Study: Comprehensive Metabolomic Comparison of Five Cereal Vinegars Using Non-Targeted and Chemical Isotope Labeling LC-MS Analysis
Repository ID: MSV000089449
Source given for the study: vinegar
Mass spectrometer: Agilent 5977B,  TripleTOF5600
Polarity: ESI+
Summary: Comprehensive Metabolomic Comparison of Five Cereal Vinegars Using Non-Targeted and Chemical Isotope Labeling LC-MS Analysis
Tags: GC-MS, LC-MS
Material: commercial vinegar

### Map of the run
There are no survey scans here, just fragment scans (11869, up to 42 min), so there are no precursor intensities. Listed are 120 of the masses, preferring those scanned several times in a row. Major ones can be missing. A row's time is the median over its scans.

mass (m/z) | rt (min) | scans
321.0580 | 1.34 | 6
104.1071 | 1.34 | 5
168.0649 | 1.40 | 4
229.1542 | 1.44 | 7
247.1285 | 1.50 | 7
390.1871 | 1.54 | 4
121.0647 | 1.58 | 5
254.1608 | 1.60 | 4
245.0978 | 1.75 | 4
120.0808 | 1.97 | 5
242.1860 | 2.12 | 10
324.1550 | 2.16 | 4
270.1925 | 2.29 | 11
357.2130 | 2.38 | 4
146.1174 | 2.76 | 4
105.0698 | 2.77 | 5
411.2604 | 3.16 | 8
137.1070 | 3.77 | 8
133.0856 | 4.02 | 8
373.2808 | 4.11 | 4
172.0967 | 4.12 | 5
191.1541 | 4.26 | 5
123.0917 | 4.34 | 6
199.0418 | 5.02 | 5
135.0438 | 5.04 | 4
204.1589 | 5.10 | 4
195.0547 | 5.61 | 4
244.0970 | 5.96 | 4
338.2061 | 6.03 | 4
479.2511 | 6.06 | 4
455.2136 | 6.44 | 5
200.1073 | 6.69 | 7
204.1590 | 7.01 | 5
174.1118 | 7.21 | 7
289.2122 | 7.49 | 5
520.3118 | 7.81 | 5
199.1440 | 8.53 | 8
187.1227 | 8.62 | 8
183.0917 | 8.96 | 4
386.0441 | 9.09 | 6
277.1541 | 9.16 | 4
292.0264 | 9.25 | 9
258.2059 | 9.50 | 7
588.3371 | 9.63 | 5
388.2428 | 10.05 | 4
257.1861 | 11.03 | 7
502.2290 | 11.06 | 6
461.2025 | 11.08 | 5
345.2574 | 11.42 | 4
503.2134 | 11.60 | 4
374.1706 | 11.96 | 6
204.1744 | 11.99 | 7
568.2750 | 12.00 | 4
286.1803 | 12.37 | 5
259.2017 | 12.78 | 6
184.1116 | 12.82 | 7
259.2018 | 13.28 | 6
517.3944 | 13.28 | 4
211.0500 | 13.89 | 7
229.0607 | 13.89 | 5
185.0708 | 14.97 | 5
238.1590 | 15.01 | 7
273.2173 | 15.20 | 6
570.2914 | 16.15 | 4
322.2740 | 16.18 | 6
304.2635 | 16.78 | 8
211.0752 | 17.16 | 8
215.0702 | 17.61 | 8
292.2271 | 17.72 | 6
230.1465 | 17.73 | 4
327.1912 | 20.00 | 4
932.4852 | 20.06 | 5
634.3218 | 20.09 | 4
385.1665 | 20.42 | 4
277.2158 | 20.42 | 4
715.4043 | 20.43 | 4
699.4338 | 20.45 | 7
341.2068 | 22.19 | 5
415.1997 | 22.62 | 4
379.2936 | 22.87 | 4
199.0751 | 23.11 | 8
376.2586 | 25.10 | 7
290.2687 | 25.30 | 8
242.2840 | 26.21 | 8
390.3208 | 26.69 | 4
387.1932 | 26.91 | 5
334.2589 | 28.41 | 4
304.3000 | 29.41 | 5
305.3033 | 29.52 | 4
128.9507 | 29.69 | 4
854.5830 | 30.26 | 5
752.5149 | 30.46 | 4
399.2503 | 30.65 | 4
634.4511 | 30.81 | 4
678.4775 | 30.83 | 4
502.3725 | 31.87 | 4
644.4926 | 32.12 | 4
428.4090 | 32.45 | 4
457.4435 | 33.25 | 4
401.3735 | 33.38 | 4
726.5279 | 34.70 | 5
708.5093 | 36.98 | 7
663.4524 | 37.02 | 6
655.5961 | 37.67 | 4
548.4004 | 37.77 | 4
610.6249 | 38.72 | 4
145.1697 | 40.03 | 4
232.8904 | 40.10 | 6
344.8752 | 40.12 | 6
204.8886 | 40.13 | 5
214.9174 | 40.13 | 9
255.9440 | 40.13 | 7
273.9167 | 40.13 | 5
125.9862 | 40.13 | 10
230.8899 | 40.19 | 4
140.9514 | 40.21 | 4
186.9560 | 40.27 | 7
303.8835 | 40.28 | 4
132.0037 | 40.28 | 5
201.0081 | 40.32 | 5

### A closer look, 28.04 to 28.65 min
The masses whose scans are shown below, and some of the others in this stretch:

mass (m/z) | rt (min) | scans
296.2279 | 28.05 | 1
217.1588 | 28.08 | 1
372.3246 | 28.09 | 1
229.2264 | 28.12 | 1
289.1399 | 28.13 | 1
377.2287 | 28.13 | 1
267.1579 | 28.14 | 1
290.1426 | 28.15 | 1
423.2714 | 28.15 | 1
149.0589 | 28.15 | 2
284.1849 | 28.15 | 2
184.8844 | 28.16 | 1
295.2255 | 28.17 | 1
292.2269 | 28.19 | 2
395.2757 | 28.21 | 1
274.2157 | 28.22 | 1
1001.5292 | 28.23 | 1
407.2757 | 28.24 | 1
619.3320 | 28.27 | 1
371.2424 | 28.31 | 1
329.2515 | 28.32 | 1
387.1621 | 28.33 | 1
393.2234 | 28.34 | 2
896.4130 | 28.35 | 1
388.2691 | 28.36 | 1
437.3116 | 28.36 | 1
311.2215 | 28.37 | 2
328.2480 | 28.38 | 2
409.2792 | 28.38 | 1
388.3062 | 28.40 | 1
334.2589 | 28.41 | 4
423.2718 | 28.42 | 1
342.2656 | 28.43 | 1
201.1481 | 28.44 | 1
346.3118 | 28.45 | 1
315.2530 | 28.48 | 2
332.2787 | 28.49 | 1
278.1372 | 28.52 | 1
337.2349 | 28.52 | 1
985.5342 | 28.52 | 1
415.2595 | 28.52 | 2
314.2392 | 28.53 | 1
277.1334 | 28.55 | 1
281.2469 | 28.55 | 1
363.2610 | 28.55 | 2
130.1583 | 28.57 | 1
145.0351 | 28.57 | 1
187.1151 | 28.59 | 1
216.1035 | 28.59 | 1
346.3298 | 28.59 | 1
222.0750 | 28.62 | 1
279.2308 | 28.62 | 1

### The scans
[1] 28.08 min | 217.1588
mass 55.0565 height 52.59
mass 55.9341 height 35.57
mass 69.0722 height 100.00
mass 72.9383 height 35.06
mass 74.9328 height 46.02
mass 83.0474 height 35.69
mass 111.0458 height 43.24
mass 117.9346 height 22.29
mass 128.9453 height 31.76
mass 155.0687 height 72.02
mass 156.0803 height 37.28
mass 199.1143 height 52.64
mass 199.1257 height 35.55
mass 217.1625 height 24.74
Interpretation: Unassigned.

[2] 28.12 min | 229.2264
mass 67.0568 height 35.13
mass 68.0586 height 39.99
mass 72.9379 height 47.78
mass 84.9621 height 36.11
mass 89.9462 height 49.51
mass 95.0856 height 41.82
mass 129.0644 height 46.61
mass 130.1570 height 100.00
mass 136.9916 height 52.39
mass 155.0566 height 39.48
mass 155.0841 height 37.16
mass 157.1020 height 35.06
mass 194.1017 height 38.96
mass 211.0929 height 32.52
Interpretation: No annotation.

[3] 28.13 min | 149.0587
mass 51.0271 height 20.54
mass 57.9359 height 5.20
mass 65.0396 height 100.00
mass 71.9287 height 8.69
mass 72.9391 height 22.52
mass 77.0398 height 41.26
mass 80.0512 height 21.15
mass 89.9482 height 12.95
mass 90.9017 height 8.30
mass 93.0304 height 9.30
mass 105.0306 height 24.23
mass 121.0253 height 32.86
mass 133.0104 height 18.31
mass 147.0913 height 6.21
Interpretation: By mass alone: 77.0398 C6H5+, 65.0396 C5H5+.

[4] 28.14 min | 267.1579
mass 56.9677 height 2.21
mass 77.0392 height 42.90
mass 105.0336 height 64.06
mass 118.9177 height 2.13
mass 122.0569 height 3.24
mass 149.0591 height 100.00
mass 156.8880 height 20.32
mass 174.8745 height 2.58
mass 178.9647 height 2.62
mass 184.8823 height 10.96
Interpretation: [M+H]+ of C15H22O4, probably 2-(2-butoxyethoxy)ethyl benzoate, CCCCOCCOCCOC(=O)c1ccccc1. Confidence 0.72. Class: Benzene and substituted derivatives.
Ranked candidates for C15H22O4 [M+H]+:
2-(2-butoxyethoxy)ethyl benzoate, CCCCOCCOCCOC(=O)c1ccccc1 0.72
none of these 0.28
Peaks:
77.0392 = C6H5+ phenyl
105.0336 = C7H5O+ benzoyl
149.0591 = C9H9O2+ (*CCOC(=O)c1ccccc1)

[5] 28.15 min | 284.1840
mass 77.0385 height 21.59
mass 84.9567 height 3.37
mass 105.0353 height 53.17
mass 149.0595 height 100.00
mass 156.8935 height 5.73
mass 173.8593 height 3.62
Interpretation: Comes out with scan 4, and together they fit one molecule, C15H22O4, as [M+H]+ there and [M+NH4]+ here. That would make the ion C15H26NO4+.
Peaks:
77.0385 = C6H5+
149.0595 = C9H9O2+

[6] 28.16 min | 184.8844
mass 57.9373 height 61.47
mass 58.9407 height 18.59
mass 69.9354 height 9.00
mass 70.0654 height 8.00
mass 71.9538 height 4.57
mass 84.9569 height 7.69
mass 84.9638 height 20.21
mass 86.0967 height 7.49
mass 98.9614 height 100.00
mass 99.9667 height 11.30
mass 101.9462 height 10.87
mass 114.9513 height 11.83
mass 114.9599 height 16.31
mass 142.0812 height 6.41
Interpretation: Likely inorganic or metal-containing ion. Confidence 0.80.

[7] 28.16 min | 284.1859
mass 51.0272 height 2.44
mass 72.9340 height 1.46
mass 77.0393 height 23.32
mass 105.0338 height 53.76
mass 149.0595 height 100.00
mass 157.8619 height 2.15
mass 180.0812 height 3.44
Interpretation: Appears at about the same time as scan 4, and together they fit one molecule, C15H22O4, as [M+H]+ there and [M+NH4]+ here. That would make the ion C15H26NO4+.
Peaks:
77.0393 = C6H5+
105.0338 = C7H5O+
149.0595 = C9H9O2+

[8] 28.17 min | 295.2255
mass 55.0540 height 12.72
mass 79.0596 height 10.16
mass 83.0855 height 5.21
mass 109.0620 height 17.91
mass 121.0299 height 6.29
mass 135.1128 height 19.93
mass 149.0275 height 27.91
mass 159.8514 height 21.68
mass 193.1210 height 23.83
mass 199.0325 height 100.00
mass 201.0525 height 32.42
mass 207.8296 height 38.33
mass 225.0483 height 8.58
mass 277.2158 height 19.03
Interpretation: Tentative composition C18H31O3+. The call may need more than this one scan. Much of the strong signal is not assigned to this ion.

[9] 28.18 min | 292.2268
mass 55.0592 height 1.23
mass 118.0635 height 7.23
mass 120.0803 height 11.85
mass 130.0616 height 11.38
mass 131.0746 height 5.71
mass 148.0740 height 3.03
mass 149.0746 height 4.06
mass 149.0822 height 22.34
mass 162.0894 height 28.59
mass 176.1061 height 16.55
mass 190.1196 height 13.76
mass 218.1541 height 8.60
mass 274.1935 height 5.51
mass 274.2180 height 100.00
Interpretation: Ion C18H30NO2+, likely [M+H]+ of C18H29NO2; structure open. Confidence 0.95.
Peaks:
120.0803 = C8H10N+
176.1061 = C11H14NO+
218.1541 = C14H20NO+
274.2180 = C18H28NO+

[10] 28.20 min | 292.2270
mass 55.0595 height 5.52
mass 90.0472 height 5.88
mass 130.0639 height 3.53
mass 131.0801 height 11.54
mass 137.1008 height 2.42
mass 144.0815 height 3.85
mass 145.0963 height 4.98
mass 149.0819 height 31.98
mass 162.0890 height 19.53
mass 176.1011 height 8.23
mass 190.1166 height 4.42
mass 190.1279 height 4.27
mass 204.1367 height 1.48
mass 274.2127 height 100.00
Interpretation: Tentative composition C18H30NO2+.

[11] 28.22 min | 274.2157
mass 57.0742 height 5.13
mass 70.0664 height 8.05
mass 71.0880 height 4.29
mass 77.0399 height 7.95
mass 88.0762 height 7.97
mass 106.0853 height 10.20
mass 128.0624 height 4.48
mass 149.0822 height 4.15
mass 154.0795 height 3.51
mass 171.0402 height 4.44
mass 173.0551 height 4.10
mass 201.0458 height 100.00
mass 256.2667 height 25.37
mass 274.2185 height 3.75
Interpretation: Tentative composition C18H28NO+. This ion alone may not settle the call.

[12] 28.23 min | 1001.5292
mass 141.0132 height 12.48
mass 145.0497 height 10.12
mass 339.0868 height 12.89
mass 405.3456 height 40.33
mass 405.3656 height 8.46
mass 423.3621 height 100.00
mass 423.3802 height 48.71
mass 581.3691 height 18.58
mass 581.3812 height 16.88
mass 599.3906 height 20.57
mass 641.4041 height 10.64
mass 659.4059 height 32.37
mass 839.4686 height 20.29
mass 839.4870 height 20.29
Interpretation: Ion C50H81O20+, likely [M+H]+ of C50H80O20; structure open. Confidence 0.74.
Peaks:
145.0497 = C6H9O4+
339.0868 = C19H15O6+
423.3621 = C30H47O+
423.3802 = C27H51O3+
581.3691 = C32H53O9+
581.3812 = C36H53O6+
599.3906 = C36H55O7+
641.4041 = C38H57O8+
659.4059 = C34H59O12+
839.4686 = C40H71O18+

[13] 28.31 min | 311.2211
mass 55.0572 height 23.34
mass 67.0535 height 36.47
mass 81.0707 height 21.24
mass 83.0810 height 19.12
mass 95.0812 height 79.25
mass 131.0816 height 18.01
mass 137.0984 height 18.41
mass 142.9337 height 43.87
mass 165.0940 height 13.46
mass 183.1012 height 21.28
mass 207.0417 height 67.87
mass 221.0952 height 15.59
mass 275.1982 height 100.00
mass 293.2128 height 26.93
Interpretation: Ion C18H31O4+, likely [M+H]+ of C18H30O4; structure open. Much of the strong signal is not assigned to this ion.

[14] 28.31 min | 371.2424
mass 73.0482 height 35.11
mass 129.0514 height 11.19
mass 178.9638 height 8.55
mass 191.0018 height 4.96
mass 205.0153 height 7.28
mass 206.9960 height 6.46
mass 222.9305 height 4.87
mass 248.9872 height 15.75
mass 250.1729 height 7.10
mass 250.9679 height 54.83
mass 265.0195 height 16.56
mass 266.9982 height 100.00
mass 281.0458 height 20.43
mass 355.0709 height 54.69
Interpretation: Likely siloxane background ion. Confidence 0.95.

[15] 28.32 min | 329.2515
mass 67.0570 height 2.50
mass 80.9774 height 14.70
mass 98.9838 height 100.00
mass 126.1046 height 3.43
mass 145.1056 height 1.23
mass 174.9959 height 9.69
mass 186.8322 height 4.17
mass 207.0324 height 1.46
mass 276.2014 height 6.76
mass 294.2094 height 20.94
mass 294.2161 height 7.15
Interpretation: Tentative composition C18H34NO4+. The selected precursor is its M+1 isotope peak.

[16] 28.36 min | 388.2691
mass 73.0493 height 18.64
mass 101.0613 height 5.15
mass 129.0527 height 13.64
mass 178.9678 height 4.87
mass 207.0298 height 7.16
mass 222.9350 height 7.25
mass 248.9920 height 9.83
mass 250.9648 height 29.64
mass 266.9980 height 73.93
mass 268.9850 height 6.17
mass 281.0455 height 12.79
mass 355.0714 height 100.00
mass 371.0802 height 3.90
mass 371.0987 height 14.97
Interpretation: Likely siloxane background ion. Confidence 0.95.

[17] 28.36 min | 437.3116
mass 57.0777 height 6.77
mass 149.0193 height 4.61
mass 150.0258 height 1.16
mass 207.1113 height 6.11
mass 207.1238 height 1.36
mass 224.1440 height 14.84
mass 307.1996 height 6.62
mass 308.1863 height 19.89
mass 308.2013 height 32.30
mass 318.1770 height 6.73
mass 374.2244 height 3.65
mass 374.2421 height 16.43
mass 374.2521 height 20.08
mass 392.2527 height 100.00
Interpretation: Losses from the precursor: C2H7N to 392.2527. Tentative formulas, best first: C23H41N4O4+, score 0.28.

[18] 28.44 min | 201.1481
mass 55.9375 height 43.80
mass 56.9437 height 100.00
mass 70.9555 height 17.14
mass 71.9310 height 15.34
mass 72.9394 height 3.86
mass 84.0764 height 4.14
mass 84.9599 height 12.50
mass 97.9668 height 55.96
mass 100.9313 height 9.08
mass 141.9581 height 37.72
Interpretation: Likely inorganic or metal-containing ion. Confidence 0.80.

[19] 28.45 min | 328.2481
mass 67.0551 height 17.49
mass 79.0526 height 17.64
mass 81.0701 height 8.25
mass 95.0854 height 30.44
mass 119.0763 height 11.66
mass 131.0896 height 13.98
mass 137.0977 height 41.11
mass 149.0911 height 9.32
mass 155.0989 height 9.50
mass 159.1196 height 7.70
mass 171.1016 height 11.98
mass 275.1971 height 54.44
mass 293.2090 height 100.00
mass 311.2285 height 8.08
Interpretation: Ion formula C18H34NO4+; adduct and structure open. Confidence 0.91.
Peaks:
67.0551 = C5H7+
81.0701 = C6H9+
95.0854 = C7H11+
171.1016 = C9H15O3+
293.2090 = C18H29O3+

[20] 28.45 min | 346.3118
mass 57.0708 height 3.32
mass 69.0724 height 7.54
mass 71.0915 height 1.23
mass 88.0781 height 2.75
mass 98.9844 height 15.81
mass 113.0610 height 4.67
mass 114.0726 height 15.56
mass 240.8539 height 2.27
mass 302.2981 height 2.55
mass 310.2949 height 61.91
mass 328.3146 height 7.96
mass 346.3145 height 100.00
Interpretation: By mass alone: 113.0610 C6H9O2+, 57.0708 C4H9+.

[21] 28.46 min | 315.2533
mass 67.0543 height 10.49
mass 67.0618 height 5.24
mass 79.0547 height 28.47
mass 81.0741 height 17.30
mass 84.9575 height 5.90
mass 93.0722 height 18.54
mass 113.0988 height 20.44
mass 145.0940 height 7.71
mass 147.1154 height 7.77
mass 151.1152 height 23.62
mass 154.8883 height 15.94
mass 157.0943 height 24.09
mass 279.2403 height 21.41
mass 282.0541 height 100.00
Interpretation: Tentative composition C18H35O4+. This scan alone may not settle the call.

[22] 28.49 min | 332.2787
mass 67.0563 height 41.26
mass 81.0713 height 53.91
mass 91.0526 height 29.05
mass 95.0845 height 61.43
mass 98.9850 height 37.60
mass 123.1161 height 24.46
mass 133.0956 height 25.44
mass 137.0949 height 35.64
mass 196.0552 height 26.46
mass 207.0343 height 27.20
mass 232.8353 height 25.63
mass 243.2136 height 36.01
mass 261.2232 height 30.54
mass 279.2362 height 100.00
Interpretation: Tentative composition C18H38NO4+. Much of the strong signal is not assigned to this ion.

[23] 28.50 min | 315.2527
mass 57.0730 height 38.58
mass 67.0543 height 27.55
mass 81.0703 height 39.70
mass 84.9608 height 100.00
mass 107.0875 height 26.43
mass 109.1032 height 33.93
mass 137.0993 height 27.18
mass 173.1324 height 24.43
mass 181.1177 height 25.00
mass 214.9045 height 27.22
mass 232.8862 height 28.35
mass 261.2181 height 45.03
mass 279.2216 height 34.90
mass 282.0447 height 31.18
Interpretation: Tentative composition C18H35O4+.

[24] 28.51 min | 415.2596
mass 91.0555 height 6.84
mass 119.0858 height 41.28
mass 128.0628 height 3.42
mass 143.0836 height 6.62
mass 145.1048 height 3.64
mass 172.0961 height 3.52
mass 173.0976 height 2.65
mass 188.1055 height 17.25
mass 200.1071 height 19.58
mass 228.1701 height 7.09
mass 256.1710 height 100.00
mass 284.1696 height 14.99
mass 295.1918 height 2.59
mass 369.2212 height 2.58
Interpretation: By mass alone: 119.0858 C9H11+, 91.0555 C7H7+.

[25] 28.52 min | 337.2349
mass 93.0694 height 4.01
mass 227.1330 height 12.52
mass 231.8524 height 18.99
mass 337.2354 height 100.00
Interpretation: Tentative composition C18H34NaO4+. This ion alone may not settle the call.

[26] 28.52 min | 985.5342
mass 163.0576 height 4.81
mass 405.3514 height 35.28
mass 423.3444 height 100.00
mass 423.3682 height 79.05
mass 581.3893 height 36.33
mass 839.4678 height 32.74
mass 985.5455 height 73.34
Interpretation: Ion C50H81O19+, likely [M+H]+ of C50H80O19; structure open. Confidence 0.73.
Ranked candidates for C50H80O19 [M+H]+:
CC(=O)OC1CC(C)(C)CC2C3=CCC4C5(C)CCC(OC6OC(C(=O)O)C(O)C(O)C6OC6OC(CO)C(O)C(O)C6OC6OC(C)C(O)C(O)C6O)C(C)(CO)C5CCC4(C)C3(C)CCC12C 0.39
none of these 0.61
Peaks:
405.3514 = C30H45+
423.3444 = C26H47O4+
581.3893 = C29H57O11+
839.4678 = C40H71O18+
985.5455 = precursor

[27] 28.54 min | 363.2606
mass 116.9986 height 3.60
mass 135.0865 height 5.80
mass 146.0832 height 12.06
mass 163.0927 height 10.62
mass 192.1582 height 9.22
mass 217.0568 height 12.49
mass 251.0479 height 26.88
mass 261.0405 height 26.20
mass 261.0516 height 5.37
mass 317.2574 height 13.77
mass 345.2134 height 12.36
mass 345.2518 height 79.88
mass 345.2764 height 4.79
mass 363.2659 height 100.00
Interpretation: Losses from the precursor: H2O to 345.2518, CH2O2 to 317.2574.

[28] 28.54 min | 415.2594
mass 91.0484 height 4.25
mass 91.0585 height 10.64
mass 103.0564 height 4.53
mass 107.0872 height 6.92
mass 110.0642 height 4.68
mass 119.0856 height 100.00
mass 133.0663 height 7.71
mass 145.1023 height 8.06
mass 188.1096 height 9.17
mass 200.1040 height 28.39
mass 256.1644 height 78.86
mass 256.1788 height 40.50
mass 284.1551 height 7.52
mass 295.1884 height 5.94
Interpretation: By mass alone: 145.1023 C11H13+, 119.0856 C9H11+.

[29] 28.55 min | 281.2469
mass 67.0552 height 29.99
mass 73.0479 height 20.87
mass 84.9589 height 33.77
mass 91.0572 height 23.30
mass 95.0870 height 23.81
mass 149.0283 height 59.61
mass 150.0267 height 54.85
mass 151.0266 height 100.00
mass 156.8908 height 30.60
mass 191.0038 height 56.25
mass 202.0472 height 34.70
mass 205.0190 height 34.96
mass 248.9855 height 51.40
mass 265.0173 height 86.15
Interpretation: Tentative composition C18H33O2+. The call may need more than this one scan. Much of the strong signal is not assigned to this ion.

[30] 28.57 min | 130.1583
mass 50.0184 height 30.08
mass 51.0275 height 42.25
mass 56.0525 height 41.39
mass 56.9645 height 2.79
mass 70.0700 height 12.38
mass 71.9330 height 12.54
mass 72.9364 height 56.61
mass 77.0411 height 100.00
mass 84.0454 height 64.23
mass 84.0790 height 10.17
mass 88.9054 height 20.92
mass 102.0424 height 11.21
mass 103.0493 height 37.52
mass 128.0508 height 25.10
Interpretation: Tentative composition C8H20N+. The call may need more than this one scan. Much of the strong signal is not assigned to this ion.

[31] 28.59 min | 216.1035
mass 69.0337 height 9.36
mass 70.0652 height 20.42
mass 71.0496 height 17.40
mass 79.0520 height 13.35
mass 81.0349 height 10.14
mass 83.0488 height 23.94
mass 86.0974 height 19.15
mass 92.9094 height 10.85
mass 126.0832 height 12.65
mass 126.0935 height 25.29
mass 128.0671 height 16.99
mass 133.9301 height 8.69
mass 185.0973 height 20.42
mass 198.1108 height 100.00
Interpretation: By mass alone: 70.0652 C4H8N+.

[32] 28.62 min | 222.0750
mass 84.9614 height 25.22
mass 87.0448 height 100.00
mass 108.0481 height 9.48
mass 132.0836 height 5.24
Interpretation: Tentative composition C11H12NO4+. Confidence 0.71.
Peaks:
87.0448 = C4H7O2+

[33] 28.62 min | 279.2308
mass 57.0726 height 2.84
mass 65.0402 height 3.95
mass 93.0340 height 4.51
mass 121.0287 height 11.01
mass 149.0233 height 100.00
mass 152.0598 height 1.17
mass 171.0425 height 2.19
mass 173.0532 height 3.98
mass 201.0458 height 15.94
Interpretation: Tentative composition C18H31O2+. The call may need more than this one scan. Much of the strong signal is not assigned to this ion.

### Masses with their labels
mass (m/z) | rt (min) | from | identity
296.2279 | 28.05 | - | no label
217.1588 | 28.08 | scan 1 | no label
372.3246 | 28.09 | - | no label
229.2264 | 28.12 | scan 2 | no label
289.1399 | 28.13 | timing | probably [M+Na]+ of the molecule that gives 267.1579 (likely 2-(2-butoxyethoxy)ethyl benzoate), usually a lab contaminant
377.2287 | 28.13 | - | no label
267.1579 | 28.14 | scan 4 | likely 2-(2-butoxyethoxy)ethyl benzoate, C15H22O4 [M+H]+, usually a lab contaminant
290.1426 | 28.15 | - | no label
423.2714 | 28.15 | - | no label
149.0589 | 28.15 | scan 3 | no label
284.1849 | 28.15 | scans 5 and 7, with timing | probably [M+NH4]+ of the molecule that gives 267.1579 (likely 2-(2-butoxyethoxy)ethyl benzoate), usually a lab contaminant
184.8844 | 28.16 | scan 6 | probably an inorganic or metal-containing ion
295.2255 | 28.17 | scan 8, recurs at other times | tentatively C18H31O3+ (the spectrum may be mixed) (perhaps background, or a peak's tail)
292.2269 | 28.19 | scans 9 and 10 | probably C18H29NO2 [M+H]+
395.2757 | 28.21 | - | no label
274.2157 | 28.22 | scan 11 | tentatively C18H28NO+
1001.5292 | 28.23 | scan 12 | probably C50H80O20 [M+H]+
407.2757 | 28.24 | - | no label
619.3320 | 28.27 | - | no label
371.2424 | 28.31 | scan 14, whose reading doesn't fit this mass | no label
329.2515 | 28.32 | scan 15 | perhaps an isotope peak of C18H34NO4+
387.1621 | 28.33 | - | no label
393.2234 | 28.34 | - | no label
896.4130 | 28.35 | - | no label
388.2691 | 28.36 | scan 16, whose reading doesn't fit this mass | no label
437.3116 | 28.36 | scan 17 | no label
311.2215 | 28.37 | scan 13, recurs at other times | probably C18H30O4 [M+H]+ (the spectrum may be mixed) (perhaps background, or a peak's tail)
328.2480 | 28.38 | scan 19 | C18H34NO4+
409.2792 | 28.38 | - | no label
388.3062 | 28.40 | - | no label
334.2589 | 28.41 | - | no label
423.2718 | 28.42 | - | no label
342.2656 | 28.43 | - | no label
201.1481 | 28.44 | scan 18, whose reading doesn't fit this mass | no label
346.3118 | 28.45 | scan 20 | no label
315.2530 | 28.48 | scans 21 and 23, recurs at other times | tentatively C18H35O4+ (perhaps background, or a peak's tail)
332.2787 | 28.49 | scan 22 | tentatively C18H38NO4+ (the spectrum may be mixed)
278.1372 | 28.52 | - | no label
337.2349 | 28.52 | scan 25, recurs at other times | tentatively C18H34NaO4+ (perhaps background, or a peak's tail)
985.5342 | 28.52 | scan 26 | probably C50H80O19 [M+H]+
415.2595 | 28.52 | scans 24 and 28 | no label
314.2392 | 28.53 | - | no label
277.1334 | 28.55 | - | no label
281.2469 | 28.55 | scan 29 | tentatively C18H33O2+ (the spectrum may be mixed)
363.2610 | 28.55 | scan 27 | no label
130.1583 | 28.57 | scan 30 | tentatively C8H20N+ (the spectrum may be mixed)
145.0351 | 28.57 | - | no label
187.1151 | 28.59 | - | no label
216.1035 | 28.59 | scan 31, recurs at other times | no label (perhaps background, or a peak's tail)
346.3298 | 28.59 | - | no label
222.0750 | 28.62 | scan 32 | tentatively C11H12NO4+
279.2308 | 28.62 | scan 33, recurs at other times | tentatively C18H31O2+ (the spectrum may be mixed) (perhaps background, or a peak's tail)

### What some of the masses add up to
- At 28.14 min, 3 masses probably come from one molecule, likely 2-(2-butoxyethoxy)ethyl benzoate (C15H22O4), usually a lab contaminant: 267.1579 [M+H]+, 289.1399 [M+Na]+ and 284.1849 [M+NH4]+.